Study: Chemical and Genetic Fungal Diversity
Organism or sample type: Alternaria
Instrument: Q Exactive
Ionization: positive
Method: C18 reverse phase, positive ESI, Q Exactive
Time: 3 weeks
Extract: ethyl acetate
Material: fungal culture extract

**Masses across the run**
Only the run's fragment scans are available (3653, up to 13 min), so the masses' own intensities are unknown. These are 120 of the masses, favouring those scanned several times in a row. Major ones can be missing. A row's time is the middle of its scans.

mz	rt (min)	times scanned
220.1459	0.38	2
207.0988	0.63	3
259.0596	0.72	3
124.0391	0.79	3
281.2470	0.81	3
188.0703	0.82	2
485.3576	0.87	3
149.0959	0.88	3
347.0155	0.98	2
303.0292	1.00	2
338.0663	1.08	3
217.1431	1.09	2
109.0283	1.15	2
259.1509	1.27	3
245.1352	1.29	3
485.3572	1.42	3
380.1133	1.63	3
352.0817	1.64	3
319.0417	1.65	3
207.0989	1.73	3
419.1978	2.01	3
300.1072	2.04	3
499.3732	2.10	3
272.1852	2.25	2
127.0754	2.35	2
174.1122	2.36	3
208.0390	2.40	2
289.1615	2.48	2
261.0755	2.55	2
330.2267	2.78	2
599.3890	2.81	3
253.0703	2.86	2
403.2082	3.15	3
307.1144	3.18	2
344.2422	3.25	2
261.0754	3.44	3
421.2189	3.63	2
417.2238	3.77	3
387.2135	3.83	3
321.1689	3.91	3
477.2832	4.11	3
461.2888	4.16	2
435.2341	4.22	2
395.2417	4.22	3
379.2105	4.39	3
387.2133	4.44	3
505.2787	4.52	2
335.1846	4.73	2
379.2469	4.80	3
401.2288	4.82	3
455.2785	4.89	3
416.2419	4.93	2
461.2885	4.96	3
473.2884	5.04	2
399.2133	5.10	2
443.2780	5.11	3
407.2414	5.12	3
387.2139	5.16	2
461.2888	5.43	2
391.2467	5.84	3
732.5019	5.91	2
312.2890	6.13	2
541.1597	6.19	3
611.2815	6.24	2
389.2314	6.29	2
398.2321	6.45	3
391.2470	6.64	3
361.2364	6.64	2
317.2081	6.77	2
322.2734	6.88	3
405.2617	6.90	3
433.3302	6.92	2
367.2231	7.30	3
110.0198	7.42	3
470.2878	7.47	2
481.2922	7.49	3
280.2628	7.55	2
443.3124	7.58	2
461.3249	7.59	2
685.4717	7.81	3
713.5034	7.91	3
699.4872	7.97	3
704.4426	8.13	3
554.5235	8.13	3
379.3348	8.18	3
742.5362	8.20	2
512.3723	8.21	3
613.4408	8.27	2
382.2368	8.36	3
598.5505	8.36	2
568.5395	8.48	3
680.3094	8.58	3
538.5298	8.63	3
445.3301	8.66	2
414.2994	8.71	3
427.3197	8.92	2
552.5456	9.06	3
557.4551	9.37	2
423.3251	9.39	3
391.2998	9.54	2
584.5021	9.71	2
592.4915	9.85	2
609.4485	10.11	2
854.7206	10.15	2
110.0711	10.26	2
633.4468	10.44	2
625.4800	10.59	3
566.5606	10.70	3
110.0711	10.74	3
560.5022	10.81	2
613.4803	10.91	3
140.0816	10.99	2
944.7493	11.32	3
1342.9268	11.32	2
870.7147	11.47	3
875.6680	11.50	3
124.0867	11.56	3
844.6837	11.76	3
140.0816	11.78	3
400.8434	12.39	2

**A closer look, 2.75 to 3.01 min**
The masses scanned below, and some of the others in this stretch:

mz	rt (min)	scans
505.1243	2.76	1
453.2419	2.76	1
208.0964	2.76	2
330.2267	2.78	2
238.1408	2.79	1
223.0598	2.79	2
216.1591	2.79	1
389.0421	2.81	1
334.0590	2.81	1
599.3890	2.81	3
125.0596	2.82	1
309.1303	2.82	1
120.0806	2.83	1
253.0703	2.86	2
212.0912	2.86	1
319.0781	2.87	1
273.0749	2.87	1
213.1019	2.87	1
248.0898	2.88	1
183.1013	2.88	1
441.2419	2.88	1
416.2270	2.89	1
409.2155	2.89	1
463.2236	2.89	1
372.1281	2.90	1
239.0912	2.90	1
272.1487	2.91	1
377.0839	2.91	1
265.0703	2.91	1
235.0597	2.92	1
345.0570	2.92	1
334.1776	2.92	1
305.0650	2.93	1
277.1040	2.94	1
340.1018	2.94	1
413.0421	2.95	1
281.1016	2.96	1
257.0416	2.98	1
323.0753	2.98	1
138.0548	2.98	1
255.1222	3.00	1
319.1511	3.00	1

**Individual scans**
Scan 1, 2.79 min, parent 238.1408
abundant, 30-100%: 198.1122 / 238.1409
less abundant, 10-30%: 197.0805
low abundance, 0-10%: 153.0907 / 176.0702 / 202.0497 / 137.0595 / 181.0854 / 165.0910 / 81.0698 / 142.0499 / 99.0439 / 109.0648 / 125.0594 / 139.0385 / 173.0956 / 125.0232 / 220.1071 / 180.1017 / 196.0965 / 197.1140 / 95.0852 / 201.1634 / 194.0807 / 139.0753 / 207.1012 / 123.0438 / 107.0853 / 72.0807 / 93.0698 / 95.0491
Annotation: Ion formula probably C11H21NNaO3+. Another ion of the same compound would help confirm this.

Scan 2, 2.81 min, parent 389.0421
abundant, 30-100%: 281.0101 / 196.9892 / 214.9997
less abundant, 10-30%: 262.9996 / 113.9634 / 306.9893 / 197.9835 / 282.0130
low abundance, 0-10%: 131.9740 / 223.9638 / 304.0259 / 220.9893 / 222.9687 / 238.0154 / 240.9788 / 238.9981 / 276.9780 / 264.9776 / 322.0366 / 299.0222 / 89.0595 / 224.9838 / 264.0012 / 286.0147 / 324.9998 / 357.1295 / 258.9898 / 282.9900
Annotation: Probably not a sample metabolite as such: iron adduct ion, FeC16H17N2O6+.

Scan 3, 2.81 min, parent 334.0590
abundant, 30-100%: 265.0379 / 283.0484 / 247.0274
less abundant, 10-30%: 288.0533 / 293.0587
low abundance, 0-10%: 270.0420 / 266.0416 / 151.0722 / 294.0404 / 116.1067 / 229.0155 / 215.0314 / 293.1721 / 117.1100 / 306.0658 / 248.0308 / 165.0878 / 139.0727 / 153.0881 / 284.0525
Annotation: Mass differences fit CH2O2 to 288.0533. Formula candidates: C12H16NO8S+ 0.19.

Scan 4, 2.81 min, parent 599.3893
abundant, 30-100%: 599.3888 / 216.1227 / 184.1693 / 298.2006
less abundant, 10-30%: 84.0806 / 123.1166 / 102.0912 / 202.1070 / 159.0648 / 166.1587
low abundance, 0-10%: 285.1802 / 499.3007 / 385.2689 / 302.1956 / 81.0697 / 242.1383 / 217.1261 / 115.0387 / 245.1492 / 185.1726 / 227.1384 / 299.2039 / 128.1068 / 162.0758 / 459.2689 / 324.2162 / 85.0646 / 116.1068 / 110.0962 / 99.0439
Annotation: Ion formula probably C31H55N2O9+.

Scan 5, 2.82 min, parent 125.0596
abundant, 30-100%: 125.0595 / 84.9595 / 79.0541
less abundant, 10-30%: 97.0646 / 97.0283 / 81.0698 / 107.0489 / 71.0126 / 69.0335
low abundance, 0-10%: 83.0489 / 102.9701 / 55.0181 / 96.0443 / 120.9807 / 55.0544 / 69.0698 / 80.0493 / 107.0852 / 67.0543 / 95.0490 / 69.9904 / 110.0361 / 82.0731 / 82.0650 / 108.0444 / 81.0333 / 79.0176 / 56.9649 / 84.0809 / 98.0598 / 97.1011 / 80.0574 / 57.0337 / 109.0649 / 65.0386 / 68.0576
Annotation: Mass differences fit CO to 97.0646, C2H4 to 97.0283, CO2 to 81.0698, CH2O2 to 79.0541. Likely formula C7H8O2 ([M+H]+, ion C7H9O2+).

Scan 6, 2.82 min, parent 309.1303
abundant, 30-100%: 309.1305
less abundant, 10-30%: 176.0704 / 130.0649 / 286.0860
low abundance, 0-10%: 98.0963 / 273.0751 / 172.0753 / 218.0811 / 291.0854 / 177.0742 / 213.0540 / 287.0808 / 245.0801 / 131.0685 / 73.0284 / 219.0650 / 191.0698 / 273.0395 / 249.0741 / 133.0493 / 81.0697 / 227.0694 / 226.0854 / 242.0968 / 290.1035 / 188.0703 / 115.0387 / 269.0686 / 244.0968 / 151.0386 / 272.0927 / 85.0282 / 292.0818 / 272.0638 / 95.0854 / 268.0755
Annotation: Ion formula probably C14H22NaO6+. Another ion of the same compound would help confirm this.

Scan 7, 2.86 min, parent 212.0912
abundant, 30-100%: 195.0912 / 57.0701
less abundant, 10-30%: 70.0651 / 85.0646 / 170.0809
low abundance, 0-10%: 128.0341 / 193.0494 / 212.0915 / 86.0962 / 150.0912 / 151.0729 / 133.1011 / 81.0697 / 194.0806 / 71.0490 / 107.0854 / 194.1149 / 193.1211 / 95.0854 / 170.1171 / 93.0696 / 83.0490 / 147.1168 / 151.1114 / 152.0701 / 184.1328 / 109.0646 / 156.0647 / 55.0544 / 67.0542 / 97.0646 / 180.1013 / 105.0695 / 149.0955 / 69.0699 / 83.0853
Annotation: Mass differences fit C2H2O to 170.0809. Composition C10H14NO4+; not identified further.

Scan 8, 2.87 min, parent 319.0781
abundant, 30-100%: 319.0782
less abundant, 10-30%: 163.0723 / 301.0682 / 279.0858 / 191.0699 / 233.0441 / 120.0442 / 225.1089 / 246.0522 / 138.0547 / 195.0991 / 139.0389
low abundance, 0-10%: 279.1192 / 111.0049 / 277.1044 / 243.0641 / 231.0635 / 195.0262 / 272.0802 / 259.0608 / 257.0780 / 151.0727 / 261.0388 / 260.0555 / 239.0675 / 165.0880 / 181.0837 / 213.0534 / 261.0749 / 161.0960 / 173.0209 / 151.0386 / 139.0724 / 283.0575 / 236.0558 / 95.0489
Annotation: Mass differences fit H2O to 301.0682, 2 H2O to 283.0575, C6H10O4 to 173.0209. Ion formula probably C14H16NaO7+.

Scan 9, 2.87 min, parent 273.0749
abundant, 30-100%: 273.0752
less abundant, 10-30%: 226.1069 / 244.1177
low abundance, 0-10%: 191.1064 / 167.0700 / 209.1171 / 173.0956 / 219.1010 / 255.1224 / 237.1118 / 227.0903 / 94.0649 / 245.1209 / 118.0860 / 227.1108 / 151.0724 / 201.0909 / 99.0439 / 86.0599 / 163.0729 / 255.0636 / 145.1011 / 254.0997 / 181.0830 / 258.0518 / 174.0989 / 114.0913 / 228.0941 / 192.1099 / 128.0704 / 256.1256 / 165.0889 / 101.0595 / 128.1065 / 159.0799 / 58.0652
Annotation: Ion formula probably C15H13O5+.

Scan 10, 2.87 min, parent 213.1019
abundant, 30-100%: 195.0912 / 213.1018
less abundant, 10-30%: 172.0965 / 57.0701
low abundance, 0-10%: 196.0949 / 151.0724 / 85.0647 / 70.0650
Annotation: Likely formula C13H12N2O ([M+H]+, ion C13H13N2O+).
Possible structures for C13H12N2O [M+H]+ (probability):
16% Cordysinin C, CC(O)c1nccc2c1[nH]c1ccccc12
10% 2-(9H-beta-Carbolin-1-yl)ethanol, OCCc1nccc2c1[nH]c1ccccc12
74% something else

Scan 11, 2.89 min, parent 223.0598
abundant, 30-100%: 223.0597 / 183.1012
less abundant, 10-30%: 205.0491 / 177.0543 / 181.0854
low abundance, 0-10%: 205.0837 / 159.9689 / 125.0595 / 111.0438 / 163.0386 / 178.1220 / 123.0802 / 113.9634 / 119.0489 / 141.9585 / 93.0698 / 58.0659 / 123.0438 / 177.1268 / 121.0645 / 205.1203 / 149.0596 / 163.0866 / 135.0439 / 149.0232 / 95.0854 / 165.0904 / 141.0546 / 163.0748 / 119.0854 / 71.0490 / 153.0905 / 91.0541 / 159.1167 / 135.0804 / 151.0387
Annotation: Mass differences fit H2O to 205.0491, CH2O2 to 177.0543, C2H4O2 to 163.0386. Fragment formulas: 205.0491 C11H9O4+, 177.0543 C10H9O3+, 163.0386 C9H7O3+, 125.0595 C7H9O2+, 123.0802 C8H11O+, 111.0438 C6H7O2+. Likely formula C11H10O5 ([M+H]+, ion C11H11O5+).

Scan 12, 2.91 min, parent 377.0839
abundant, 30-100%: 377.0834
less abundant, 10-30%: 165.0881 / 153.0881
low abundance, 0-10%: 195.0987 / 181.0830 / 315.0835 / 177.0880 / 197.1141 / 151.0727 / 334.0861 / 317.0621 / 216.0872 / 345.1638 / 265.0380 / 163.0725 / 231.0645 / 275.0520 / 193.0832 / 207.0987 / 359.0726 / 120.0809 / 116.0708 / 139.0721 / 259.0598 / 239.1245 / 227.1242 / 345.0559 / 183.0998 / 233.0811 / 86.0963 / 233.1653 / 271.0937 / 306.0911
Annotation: Likely formula C16H18O9 ([M+Na]+, ion C16H18NaO9+).

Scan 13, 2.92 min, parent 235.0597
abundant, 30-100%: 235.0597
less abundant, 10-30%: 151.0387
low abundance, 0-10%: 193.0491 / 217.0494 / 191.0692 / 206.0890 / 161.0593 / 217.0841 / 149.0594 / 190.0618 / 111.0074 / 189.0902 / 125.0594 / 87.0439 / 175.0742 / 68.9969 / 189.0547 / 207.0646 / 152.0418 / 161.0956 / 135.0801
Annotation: Mass differences fit H2O to 217.0494, C2H2O to 193.0491, CO2 to 191.0692, C2H2O3 to 161.0593. Likely formula C12H10O5 ([M+H]+, ion C12H11O5+).
Possible structures for C12H10O5 [M+H]+ (probability):
37% 6-(2,4-dihydroxy-6-methylphenyl)-4-hydroxypyran-2-one, Cc1cc(O)cc(O)c1-c1cc(O)cc(=O)o1
12% 3-acetyl-4,7-dihydroxy-5-methylchromen-2-one, CC(=O)c1c(O)c2c(C)cc(O)cc2oc1=O
3% 6-[(3,5-dihydroxyphenyl)methyl]-4-hydroxypyran-2-one, O=c1cc(O)cc(Cc2cc(O)cc(O)c2)o1
48% something else

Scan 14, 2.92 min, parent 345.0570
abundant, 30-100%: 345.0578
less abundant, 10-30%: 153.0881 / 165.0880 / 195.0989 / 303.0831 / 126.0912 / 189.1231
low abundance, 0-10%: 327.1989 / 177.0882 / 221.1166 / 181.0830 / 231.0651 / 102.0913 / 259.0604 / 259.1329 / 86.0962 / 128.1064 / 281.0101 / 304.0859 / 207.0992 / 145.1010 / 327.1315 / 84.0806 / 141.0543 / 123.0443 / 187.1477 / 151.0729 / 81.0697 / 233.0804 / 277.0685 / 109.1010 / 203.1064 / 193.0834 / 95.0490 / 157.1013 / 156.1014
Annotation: Low-mass fragments fit 128.1064 C7H14NO+, 126.0912 C7H12NO+, 102.0913 C5H12NO+, 86.0962 C5H12N+, 84.0806 C5H10N+. Possible markers: 86.0962 (leucine or isoleucine immonium).

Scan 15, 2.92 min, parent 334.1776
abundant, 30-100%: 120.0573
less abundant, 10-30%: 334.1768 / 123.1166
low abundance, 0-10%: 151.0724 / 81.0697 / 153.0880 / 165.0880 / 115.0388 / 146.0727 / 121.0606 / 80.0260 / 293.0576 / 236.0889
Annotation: Likely formula C16H28ClNO4 ([M+H]+, ion C16H29ClNO4+).
Possible structures for C16H28ClNO4 [M+H]+ (probability):
14% CC1(C)CC(OC(=O)CCCC(=O)O)CC(C)(C)N1CCCl (in silico)
86% something else

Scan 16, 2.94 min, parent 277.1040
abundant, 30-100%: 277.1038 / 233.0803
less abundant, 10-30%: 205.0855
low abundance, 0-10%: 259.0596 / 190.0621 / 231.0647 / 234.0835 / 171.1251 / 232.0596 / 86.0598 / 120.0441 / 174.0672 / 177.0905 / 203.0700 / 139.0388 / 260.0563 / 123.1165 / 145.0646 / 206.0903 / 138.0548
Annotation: Ion formula probably C13H18NaO5+.

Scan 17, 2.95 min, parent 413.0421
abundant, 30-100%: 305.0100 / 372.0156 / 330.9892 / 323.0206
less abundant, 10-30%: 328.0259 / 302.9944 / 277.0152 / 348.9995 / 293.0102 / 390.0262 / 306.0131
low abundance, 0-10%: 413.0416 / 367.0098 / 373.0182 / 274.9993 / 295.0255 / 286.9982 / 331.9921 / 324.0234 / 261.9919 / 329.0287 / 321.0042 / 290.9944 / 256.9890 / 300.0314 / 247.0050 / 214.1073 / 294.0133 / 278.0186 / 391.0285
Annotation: Probably not a sample metabolite as such: iron adduct ion, FeC18H17N2O6+.

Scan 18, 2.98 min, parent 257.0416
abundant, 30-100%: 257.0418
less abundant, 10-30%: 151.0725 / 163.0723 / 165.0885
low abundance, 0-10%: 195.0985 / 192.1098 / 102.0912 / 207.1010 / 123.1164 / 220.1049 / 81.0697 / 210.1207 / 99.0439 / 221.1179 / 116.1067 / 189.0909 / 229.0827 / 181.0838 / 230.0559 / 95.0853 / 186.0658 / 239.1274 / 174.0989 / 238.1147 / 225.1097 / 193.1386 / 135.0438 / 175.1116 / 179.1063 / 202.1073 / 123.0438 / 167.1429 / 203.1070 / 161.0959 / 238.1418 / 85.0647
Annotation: Comes out with scan 13, and the two masses fit one molecule, C12H10O5, as [M+H]+ there and [M+Na]+ here. That would make the ion C12H10NaO5+.

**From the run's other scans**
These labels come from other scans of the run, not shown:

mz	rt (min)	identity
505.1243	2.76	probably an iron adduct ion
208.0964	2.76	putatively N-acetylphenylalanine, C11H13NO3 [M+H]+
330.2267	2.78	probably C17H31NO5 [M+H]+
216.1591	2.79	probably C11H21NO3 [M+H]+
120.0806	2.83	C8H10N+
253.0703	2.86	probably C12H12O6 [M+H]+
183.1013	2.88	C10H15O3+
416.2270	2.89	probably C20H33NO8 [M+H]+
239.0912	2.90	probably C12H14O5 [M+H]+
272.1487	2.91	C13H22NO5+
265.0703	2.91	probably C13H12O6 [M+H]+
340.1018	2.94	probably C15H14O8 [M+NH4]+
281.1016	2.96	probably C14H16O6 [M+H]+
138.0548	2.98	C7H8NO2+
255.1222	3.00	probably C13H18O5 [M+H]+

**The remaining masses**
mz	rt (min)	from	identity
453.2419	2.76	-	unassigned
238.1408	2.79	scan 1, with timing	probably [M+Na]+ of the molecule that gives 216.1591 (C11H21NO3)
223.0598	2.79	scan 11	probably C11H10O5 [M+H]+
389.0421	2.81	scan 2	probably an iron adduct ion
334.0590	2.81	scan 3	unassigned
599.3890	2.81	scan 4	tentatively C31H55N2O9+
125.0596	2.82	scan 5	probably C7H8O2 [M+H]+
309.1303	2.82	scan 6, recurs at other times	tentatively C14H22NaO6+ (perhaps background, or a peak's tail)
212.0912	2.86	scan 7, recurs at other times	C10H14NO4+ (perhaps background, or a peak's tail)
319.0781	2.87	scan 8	tentatively C14H16NaO7+
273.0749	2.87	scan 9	tentatively C15H13O5+
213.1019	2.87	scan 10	probably C13H12N2O [M+H]+
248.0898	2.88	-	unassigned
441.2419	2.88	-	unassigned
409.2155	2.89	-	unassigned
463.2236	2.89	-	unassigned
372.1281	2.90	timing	probably [M+NH4]+ of the molecule that gives 377.0839 (C16H18O9)
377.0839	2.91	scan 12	probably C16H18O9 [M+Na]+
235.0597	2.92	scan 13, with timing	probably [M+H-H2O]+ of the molecule that gives 253.0703 (C12H12O6)
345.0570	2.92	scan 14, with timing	probably [M+Na]+ of the molecule that gives 340.1018 (C15H14O8)
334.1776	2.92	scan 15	probably C16H28ClNO4 [M+H]+
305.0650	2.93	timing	probably [M+H-H2O]+ of the molecule that gives 340.1018 (C15H14O8)
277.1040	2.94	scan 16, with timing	probably [M+Na]+ of the molecule that gives 255.1222 (C13H18O5)
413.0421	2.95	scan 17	probably an iron adduct ion
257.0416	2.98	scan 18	tentatively C12H10NaO5+
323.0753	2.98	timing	probably [M+H]+ of the molecule that gives 340.1018 (C15H14O8)
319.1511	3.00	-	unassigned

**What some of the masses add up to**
- At 2.79 min, 2 masses probably come from one molecule, C11H21NO3: 216.1591 [M+H]+ and 238.1408 [M+Na]+.
- At 2.86 min, 2 masses probably come from one molecule, C12H12O6: 253.0703 [M+H]+ and 235.0597 [M+H-H2O]+.
- At 2.91 min, 2 masses probably come from one molecule, C16H18O9: 377.0839 [M+Na]+ and 372.1281 [M+NH4]+.
- At 2.94 min, 4 masses probably come from one molecule, C15H14O8: 340.1018 [M+NH4]+, 323.0753 [M+H]+, 345.0570 [M+Na]+ and 305.0650 [M+H-H2O]+.
- At 3.00 min, 2 masses probably come from one molecule, C13H18O5: 255.1222 [M+H]+ and 277.1040 [M+Na]+.